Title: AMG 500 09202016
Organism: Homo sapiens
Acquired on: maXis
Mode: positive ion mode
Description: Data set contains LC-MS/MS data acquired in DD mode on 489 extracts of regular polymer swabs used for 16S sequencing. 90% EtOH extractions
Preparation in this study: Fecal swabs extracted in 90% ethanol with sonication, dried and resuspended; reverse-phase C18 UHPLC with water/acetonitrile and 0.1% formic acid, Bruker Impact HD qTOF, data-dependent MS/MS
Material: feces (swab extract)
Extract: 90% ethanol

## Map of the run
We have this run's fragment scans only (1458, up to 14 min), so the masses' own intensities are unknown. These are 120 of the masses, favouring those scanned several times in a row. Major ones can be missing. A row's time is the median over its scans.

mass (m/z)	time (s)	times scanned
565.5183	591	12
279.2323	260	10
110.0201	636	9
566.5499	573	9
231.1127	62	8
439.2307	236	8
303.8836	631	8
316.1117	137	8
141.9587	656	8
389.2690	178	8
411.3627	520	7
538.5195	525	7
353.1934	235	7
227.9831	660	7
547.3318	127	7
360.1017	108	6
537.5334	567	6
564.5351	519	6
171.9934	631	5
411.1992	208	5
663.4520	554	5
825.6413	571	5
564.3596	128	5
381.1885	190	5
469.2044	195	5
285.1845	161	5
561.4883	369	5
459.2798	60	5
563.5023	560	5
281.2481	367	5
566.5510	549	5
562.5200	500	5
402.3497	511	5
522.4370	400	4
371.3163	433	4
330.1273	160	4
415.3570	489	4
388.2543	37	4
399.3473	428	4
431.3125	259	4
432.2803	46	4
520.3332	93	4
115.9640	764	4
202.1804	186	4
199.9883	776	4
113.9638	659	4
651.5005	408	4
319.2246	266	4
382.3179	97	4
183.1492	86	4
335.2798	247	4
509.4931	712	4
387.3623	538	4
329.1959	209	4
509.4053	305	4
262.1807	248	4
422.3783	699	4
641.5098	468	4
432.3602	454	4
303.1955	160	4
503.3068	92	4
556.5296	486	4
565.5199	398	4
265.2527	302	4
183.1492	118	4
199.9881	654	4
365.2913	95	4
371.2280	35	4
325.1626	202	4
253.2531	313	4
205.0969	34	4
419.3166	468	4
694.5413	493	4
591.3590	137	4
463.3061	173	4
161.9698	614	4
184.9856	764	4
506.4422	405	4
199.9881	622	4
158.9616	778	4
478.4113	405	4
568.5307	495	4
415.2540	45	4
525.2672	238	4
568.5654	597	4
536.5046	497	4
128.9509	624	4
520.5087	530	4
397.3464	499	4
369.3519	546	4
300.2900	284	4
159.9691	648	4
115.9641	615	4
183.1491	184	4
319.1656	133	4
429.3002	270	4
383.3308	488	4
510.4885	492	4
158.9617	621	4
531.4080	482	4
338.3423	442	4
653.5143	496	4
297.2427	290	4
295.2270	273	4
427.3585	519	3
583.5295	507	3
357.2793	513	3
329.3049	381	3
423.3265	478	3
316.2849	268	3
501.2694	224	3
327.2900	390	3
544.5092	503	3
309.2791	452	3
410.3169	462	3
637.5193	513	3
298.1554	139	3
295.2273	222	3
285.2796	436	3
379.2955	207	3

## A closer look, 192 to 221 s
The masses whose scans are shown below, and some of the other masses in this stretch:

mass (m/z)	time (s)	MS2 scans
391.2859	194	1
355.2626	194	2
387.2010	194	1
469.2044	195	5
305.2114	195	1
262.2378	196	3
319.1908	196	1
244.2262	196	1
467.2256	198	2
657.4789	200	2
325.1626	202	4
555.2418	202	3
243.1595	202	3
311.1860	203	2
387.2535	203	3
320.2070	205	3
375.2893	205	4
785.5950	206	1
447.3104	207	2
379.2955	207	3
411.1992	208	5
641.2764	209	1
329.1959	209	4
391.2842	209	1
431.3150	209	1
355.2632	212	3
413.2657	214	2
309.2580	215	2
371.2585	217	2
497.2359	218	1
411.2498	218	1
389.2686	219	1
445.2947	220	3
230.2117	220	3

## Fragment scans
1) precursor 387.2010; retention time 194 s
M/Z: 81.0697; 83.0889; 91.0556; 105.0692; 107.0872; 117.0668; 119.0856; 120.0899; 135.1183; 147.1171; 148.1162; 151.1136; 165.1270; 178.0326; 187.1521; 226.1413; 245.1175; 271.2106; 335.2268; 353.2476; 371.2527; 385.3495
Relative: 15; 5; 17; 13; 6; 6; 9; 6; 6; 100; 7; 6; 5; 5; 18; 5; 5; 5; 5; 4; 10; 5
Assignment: Ion C19H31O8+, likely [M+H]+ of C19H30O8; structure open. Confidence 0.80. Likely class: Prenol lipids.
Ranked candidates for C19H30O8 [M+H]+: 0.43 Citroside A, CC(=O)C=C=C1C(C)(C)CC(O)CC1(C)OC1OC(CO)C(O)C(O)C1O | 0.06 CC(=O)C1OC1C1=C(C)CC(OC2OC(CO)C(O)C(O)C2O)CC1(C)C | 0.06 CC(=O)C1CCC(=C(C)C=O)CCCC1OC1OC(CO)C(O)C(O)C1O | 0.45 none of these
Fragment ions: 81.0697: C6H9+ | 105.0692: C8H9+ | 119.0856: C9H11+ | 147.1171: C11H15+ | 165.1270: C11H17O+

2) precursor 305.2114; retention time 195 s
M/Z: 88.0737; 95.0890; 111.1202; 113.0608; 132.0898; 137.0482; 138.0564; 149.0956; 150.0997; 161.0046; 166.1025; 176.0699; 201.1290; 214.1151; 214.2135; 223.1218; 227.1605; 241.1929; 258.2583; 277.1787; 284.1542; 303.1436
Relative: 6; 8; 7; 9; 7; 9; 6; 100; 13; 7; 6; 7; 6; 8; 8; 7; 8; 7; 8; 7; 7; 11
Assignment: Composition C19H29O3+; not identified further. Confidence 0.95.
Fragment ions: 149.0956: C10H13O+

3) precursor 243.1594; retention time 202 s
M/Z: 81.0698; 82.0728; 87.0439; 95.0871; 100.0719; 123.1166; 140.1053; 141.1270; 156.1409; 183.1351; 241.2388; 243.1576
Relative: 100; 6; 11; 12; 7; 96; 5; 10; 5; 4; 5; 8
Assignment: Ion C13H23O4+, likely [M+H]+ of C13H22O4; structure open. Confidence 0.92.
Fragment ions: 81.0698: C6H9+ | 87.0439: C4H7O2+ | 123.1166: C9H15+ | 141.1270: C9H17O+ | 243.1576: C13H23O4+ precursor

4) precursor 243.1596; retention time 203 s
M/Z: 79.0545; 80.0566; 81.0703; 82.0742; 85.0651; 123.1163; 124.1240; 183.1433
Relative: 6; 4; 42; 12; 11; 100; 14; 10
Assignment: Ion C13H23O4+, likely [M+H]+ of C13H22O4; structure open. Confidence 0.91.
Fragment ions: 79.0545: C6H7+ | 81.0703: C6H9+ | 85.0651: C5H9O+ | 123.1163: C9H15+

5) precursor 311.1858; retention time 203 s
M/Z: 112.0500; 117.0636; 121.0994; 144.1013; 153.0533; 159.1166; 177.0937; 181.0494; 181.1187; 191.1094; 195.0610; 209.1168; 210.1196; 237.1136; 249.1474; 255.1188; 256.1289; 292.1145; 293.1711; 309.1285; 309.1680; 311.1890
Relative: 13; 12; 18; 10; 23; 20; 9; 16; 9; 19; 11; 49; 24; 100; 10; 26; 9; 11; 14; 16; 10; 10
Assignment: Tentative composition C17H27O5+.

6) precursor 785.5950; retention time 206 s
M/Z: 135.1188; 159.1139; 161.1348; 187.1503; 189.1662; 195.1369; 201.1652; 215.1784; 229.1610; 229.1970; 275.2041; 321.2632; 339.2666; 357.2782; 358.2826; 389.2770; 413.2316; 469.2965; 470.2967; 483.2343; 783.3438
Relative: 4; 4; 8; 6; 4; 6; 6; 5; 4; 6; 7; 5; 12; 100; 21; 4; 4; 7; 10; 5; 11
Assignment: Composition C48H81O8+; not identified further. Confidence 0.93.
Fragment ions: 321.2632: C17H37O5+ | 357.2782: C24H37O2+ | 413.2316: C25H33O5+ | 469.2965: C29H41O5+

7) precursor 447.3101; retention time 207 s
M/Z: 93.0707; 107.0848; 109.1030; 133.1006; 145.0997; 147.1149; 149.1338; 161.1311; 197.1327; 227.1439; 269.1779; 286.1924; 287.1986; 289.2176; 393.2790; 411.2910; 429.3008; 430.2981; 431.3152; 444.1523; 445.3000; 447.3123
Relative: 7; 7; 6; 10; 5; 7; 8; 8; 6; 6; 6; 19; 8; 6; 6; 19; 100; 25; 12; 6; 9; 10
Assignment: Composition C27H43O5+; not identified further. Confidence 0.99.
Ranked candidates for C27H42O5 [M+H]+: 0.16 CC1CCC2(OC1)OC1CC3C4CCC5CC(O)CCC5(C)C4C(=O)C(O)C3(C)C1C2C | 0.06 CC1CCC2(OC1)OC1CC3C4CC(=O)C5(O)CC(O)CCC5(C)C4CCC3(C)C1C2C | 0.03 CC(CCC(=O)O)C1CCC2(C)C3C(=O)CC4C(C)(C)C(O)CCC4(C)C3C(=O)CC12C | 0.75 none of these
Fragment ions: 93.0707: C7H9+ | 107.0848: C8H11+ | 133.1006: C10H13+ | 197.1327: C15H17+ | 227.1439: C16H19O+ | 286.1924: C19H26O2+• | 393.2790: C27H37O2+ | 411.2910: C27H39O3+ | 429.3008: C27H41O4+ | 447.3123: C27H43O5+ precursor

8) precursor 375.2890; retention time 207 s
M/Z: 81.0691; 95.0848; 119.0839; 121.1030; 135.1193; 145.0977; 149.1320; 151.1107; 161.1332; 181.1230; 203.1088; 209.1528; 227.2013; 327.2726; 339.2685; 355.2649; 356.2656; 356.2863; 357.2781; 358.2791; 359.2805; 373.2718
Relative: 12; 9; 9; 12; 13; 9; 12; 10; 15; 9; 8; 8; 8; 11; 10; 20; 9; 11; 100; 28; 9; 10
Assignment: Composition C24H39O3+; not identified further. Confidence 1.00. Likely class: Steroids and steroid derivatives.
Fragment ions: 81.0691: C6H9+ | 95.0848: C7H11+ | 149.1320: C11H17+ | 161.1332: C12H17+ | 181.1230: C11H17O2+ | 209.1528: C13H21O2+ | 227.2013: C14H27O2+ | 339.2685: C24H35O+ | 357.2781: C24H37O2+

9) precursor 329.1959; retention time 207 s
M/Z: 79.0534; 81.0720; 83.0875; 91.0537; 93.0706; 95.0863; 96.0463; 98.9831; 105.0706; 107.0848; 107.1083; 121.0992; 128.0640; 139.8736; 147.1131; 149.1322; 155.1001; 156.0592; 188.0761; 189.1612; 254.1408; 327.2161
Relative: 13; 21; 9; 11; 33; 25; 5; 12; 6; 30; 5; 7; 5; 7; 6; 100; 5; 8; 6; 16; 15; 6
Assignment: Ion C17H29O6+, likely [M+H]+ of C17H28O6; structure open. Confidence 0.84. Likely class: Carboxylic acids and derivatives. This scan alone may not settle the call.
Fragment ions: 79.0534: C6H7+ | 91.0537: C7H7+ | 93.0706: C7H9+ | 95.0863: C7H11+ | 105.0706: C8H9+ | 107.0848: C8H11+ | 149.1322: C11H17+

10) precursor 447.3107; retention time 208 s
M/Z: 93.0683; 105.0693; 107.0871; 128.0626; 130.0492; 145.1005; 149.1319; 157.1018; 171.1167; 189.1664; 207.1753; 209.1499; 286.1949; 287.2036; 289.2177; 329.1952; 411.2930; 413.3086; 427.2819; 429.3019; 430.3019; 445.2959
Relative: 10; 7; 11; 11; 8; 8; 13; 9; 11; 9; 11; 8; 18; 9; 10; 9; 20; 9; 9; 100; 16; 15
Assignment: Ion C27H43O5+, likely [M+H]+ of C27H42O5; structure open.

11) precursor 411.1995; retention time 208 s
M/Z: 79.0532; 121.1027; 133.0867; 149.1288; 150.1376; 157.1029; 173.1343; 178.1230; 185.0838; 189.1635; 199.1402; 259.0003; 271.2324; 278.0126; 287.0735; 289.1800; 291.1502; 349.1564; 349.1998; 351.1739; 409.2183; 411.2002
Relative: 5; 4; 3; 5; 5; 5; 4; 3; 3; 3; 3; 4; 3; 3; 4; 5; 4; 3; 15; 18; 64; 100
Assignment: Composition C19H32NaO8+; not identified further. This scan alone may not settle the call.

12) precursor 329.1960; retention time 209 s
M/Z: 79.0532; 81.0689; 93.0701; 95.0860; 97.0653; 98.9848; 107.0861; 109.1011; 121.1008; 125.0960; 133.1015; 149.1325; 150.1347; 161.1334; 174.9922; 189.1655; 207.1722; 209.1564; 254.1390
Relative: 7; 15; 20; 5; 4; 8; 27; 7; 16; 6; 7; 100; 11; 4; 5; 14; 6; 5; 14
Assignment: Ion C17H29O6+, likely [M+H]+ of C17H28O6; structure open. Confidence 0.86. Likely class: Carboxylic acids and derivatives.
Fragment ions: 93.0701: C7H9+ | 95.0860: C7H11+ | 97.0653: C6H9O+ | 107.0861: C8H11+ | 109.1011: C8H13+ | 121.1008: C9H13+ | 125.0960: C8H13O+ | 133.1015: C10H13+ | 149.1325: C11H17+ | 161.1334: C12H17+

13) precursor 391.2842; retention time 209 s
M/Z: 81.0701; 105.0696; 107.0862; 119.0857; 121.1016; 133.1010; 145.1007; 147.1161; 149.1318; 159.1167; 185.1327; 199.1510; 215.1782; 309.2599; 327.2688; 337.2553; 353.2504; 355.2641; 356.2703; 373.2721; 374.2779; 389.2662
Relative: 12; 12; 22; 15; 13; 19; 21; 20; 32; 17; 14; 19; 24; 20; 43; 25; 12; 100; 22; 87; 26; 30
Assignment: Ion C24H39O4+, likely [M+H]+ of C24H38O4; structure open. Confidence 0.94. Likely class: Steroids and steroid derivatives.
Ranked candidates for C24H38O4 [M+H]+: 0.20 12-Ketolithocholic acid, CC(CCC(=O)O)C1CCC2C3CCC4CC(O)CCC4(C)C3CC(=O)C12C | 0.06 3beta-Hydroxy-11-oxo-5beta-cholan-24-oic Acid, CC(CCC(=O)O)C1CCC2C3CCC4CC(O)CCC4(C)C3C(=O)CC12C | 0.06 3a,7k-chenodeoxy-cholic-acid, CC(CCC(=O)O)C1CCC2C3C(=O)CC4CC(O)CCC4(C)C3CCC12C | 0.03 7beta-Hydroxy-12-oxo-5beta-cholan-24-oic Acid, CC(CCC(=O)O)C1CCC2C3C(O)CC4CCCCC4(C)C3CC(=O)C12C | 0.65 none of these
Fragment ions: 81.0701: C6H9+ | 105.0696: C8H9+ | 107.0862: C8H11+ | 119.0857: C9H11+ | 121.1016: C9H13+ | 133.1010: C10H13+ | 145.1007: C11H13+ | 147.1161: C11H15+ | 149.1318: C11H17+ | 159.1167: C12H15+ | 185.1327: C14H17+ | 327.2688: C23H35O+ | 355.2641: C24H35O2+

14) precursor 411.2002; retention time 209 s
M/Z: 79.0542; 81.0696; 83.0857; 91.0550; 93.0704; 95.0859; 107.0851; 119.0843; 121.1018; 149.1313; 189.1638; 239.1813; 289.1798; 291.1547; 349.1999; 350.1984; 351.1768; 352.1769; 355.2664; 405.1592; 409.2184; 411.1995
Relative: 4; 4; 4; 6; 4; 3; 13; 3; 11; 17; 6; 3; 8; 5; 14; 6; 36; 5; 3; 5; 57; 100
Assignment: Ion C19H32NaO8+, likely [M+Na]+ of C19H32O8; structure open. Confidence 0.87.
Fragment ions: 79.0542: C6H7+ | 81.0696: C6H9+ | 83.0857: C6H11+ | 91.0550: C7H7+ | 93.0704: C7H9+ | 95.0859: C7H11+ | 107.0851: C8H11+ | 121.1018: C9H13+ | 189.1638: C14H21+ | 289.1798: C18H25O3+ | 349.1999: C18H30NaO5+ | 351.1768: C17H28NaO6+ | 411.1995: C19H32NaO8+ precursor

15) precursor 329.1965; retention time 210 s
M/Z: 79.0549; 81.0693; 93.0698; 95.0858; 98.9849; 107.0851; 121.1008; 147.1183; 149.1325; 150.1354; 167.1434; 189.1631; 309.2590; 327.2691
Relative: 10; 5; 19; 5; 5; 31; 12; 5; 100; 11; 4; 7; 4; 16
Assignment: Ion C17H29O6+, likely [M+H]+ of C17H28O6; structure open. Confidence 0.86. Likely class: Carboxylic acids and derivatives.
Fragment ions: 79.0549: C6H7+ | 81.0693: C6H9+ | 93.0698: C7H9+ | 95.0858: C7H11+ | 107.0851: C8H11+ | 121.1008: C9H13+ | 149.1325: C11H17+ | 167.1434: C11H19O+ | 189.1631: C14H21+

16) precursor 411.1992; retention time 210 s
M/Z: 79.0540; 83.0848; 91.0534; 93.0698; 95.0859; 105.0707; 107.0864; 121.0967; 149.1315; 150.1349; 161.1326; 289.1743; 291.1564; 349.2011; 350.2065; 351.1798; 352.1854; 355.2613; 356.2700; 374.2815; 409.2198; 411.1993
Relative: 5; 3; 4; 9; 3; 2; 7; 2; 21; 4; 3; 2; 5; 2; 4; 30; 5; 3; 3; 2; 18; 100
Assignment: Ion C19H32NaO8+, likely [M+Na]+ of C19H32O8; structure open. Confidence 0.94. Likely class: Carboxylic acids and derivatives.
Fragment ions: 79.0540: C6H7+ | 83.0848: C6H11+ | 91.0534: C7H7+ | 93.0698: C7H9+ | 95.0859: C7H11+ | 105.0707: C8H9+ | 107.0864: C8H11+ | 161.1326: C12H17+ | 291.1564: C15H24NaO4+ | 351.1798: C19H27O6+ | 411.1993: C19H32NaO8+ precursor

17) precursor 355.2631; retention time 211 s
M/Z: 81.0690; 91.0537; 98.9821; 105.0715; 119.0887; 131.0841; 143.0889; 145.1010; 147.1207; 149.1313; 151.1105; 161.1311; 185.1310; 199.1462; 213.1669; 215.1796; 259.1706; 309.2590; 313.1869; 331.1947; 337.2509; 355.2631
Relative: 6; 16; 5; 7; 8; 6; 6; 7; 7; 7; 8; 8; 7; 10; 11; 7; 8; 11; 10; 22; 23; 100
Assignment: Appears at about the same time as scan 13, and the two masses fit one molecule, C24H38O4, as [M+H]+ there and [M+H-2H2O]+ here. That would make the ion C24H35O2+.

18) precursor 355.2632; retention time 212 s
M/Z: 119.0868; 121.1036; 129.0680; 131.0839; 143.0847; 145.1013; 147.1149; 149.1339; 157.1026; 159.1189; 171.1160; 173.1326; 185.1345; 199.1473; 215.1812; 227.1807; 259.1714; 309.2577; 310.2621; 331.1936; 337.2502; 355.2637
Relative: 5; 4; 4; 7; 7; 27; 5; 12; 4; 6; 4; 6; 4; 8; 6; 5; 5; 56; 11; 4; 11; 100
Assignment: Elutes with scan 13, and the two masses fit one molecule, C24H38O4, as [M+H]+ there and [M+H-2H2O]+ here. So this ion is probably C24H35O2+.
Fragment ions: 143.0847: C11H11+ | 145.1013: C11H13+ | 171.1160: C13H15+ | 173.1326: C13H17+ | 199.1473: C15H19+ | 309.2577: C23H33+ | 355.2637: C24H35O2+ precursor

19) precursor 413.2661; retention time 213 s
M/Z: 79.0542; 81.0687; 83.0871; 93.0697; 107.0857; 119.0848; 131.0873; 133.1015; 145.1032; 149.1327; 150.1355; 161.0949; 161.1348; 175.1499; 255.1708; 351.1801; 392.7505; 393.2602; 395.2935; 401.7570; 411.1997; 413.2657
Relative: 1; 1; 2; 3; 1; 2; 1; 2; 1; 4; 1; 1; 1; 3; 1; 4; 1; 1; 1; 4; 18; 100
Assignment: Composition C24H38NaO4+; not identified further. Another ion of the same compound would help confirm this.

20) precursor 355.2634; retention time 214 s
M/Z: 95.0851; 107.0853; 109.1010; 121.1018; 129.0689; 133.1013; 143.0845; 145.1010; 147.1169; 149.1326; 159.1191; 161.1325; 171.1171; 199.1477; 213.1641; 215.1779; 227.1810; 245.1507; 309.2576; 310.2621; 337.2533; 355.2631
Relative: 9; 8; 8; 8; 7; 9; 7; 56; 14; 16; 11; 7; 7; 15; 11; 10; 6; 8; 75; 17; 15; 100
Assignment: Comes out with scan 13, and together they fit one molecule, C24H38O4, as [M+H]+ there and [M+H-2H2O]+ here. So this ion is probably C24H35O2+.
Fragment ions: 95.0851: C7H11+ | 107.0853: C8H11+ | 109.1010: C8H13+ | 121.1018: C9H13+ | 133.1013: C10H13+ | 145.1010: C11H13+ | 147.1169: C11H15+ | 149.1326: C11H17+ | 161.1325: C12H17+ | 171.1171: C13H15+ | 199.1477: C15H19+ | 213.1641: C16H21+ | 309.2576: C23H33+ | 337.2533: C24H33O+ | 355.2631: C24H35O2+ precursor

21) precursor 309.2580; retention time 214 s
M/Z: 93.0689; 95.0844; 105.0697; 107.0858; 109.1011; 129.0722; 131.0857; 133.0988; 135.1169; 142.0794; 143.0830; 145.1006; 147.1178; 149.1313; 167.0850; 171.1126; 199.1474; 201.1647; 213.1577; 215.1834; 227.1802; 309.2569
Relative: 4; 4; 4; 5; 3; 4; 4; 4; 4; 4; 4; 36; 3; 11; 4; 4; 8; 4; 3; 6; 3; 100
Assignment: Composition C23H33+; not identified further. May be an in-source fragment. Confidence 0.93.
Fragment ions: 105.0697: C8H9+ | 107.0858: C8H11+ | 109.1011: C8H13+ | 131.0857: C10H11+ | 135.1169: C10H15+ | 145.1006: C11H13+ | 147.1178: C11H15+ | 167.0850: C13H11+ | 199.1474: C15H19+ | 201.1647: C15H21+ | 227.1802: C17H23+ | 309.2569: C23H33+ precursor

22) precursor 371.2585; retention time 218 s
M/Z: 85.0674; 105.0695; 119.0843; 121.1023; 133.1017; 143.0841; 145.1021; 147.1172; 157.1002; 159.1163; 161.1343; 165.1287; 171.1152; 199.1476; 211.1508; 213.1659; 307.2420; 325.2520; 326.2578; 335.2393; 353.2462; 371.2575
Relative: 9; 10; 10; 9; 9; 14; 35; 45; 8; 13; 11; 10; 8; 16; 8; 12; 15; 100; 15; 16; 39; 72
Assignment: Composition C24H35O3+; not identified further. This scan alone may not settle the call. Confidence 0.98.
Ranked candidates for C24H36O4 [M+H-H2O]+: 0.33 3,12-Diketocholanic acid, CC(CCC(=O)O)C1CCC2C3CCC4CC(=O)CCC4(C)C3CC(=O)C12C | 0.03 3,6-Diketocholanic acid, CC(CCC(=O)O)C1CCC2C3CC(=O)C4CC(=O)CCC4(C)C3CCC12C | 0.03 3,7-Diketocholanic acid, CC(CCC(=O)O)C1CCC2C3C(=O)CC4CC(=O)CCC4(C)C3CCC12C | 0.61 none of these
Fragment ions: 105.0695: C8H9+ | 133.1017: C10H13+ | 145.1021: C11H13+ | 147.1172: C11H15+ | 159.1163: C12H15+ | 199.1476: C15H19+ | 307.2420: C23H31+ | 325.2520: C23H33O+ | 371.2575: C24H35O3+ precursor

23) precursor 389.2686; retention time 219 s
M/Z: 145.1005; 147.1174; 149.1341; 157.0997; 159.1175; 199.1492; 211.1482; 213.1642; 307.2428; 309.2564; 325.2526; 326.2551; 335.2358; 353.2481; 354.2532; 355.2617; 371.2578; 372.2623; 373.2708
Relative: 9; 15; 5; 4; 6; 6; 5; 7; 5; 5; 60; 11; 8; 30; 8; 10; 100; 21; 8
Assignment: [M+H]+ of C24H36O4; a weak lead is 3,12-Diketocholanic acid, CC(CCC(=O)O)C1CCC2C3CCC4CC(=O)CCC4(C)C3CC(=O)C12C or something close to it. Confidence 0.51. Likely class: Steroids and steroid derivatives.
Ranked candidates for C24H36O4 [M+H]+: 0.32 3,12-Diketocholanic acid, CC(CCC(=O)O)C1CCC2C3CCC4CC(=O)CCC4(C)C3CC(=O)C12C | 0.05 7,12-Dioxo-5beta-cholan-24-oic acid, CC(CCC(=O)O)C1CCC2C3C(=O)CC4CCCCC4(C)C3CC(=O)C12C | 0.63 none of these
Fragment ions: 145.1005: C11H13+ | 147.1174: C11H15+ | 159.1175: C12H15+ | 199.1492: C15H19+ | 211.1482: C16H19+ | 213.1642: C16H21+ | 307.2428: C23H31+ | 325.2526: C23H33O+ | 353.2481: C24H33O2+ | 371.2578: C24H35O3+

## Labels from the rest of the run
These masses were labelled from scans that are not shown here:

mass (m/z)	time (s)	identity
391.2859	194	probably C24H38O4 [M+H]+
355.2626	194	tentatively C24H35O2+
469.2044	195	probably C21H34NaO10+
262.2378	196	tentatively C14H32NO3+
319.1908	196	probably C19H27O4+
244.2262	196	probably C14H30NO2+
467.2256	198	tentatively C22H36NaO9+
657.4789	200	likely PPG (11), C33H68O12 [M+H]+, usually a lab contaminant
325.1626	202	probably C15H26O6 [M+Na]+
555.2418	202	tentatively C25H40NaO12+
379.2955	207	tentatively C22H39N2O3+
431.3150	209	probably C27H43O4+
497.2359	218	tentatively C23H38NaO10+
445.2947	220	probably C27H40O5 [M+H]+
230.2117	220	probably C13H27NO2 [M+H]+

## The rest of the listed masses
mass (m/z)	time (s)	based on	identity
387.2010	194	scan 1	probably C19H30O8 [M+H]+
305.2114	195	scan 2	C19H29O3+
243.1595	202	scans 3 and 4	probably C13H22O4 [M+H]+
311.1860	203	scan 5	tentatively C17H27O5+
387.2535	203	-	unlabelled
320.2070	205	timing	probably [M+NH4]+ of the molecule that gives 325.1626 (C15H26O6)
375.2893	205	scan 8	C24H39O3+
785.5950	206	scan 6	C48H81O8+
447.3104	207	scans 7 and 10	probably C27H42O5 [M+H]+
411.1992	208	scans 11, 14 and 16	probably C19H32O8 [M+Na]+
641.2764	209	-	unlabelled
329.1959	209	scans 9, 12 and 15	probably C17H28O6 [M+H]+
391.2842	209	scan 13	probably C24H38O4 [M+H]+
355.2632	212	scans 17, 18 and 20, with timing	probably [M+H-2H2O]+ of the molecule that gives 391.2842 (C24H38O4)
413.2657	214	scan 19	probably C24H38NaO4+
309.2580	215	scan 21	probably C23H33+
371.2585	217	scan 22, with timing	probably [M+H-H2O]+ of the molecule that gives 389.2686 (tentatively 3,12-Diketocholanic acid or an isomer)
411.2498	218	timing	probably [M+Na]+ of the molecule that gives 389.2686 (tentatively 3,12-Diketocholanic acid or an isomer)
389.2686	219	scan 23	tentatively 3,12-Diketocholanic acid or an isomer, C24H36O4 [M+H]+

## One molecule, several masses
- At 202 s, 2 masses probably come from one molecule, C15H26O6: 325.1626 [M+Na]+ and 320.2070 [M+NH4]+.
- At 209 s, 2 masses probably come from one molecule, C24H38O4: 391.2842 [M+H]+ and 355.2632 [M+H-2H2O]+.
- At 219 s, 3 masses probably come from one molecule, tentatively 3,12-Diketocholanic acid or an isomer (C24H36O4): 389.2686 [M+H]+, 411.2498 [M+Na]+ and 371.2585 [M+H-H2O]+.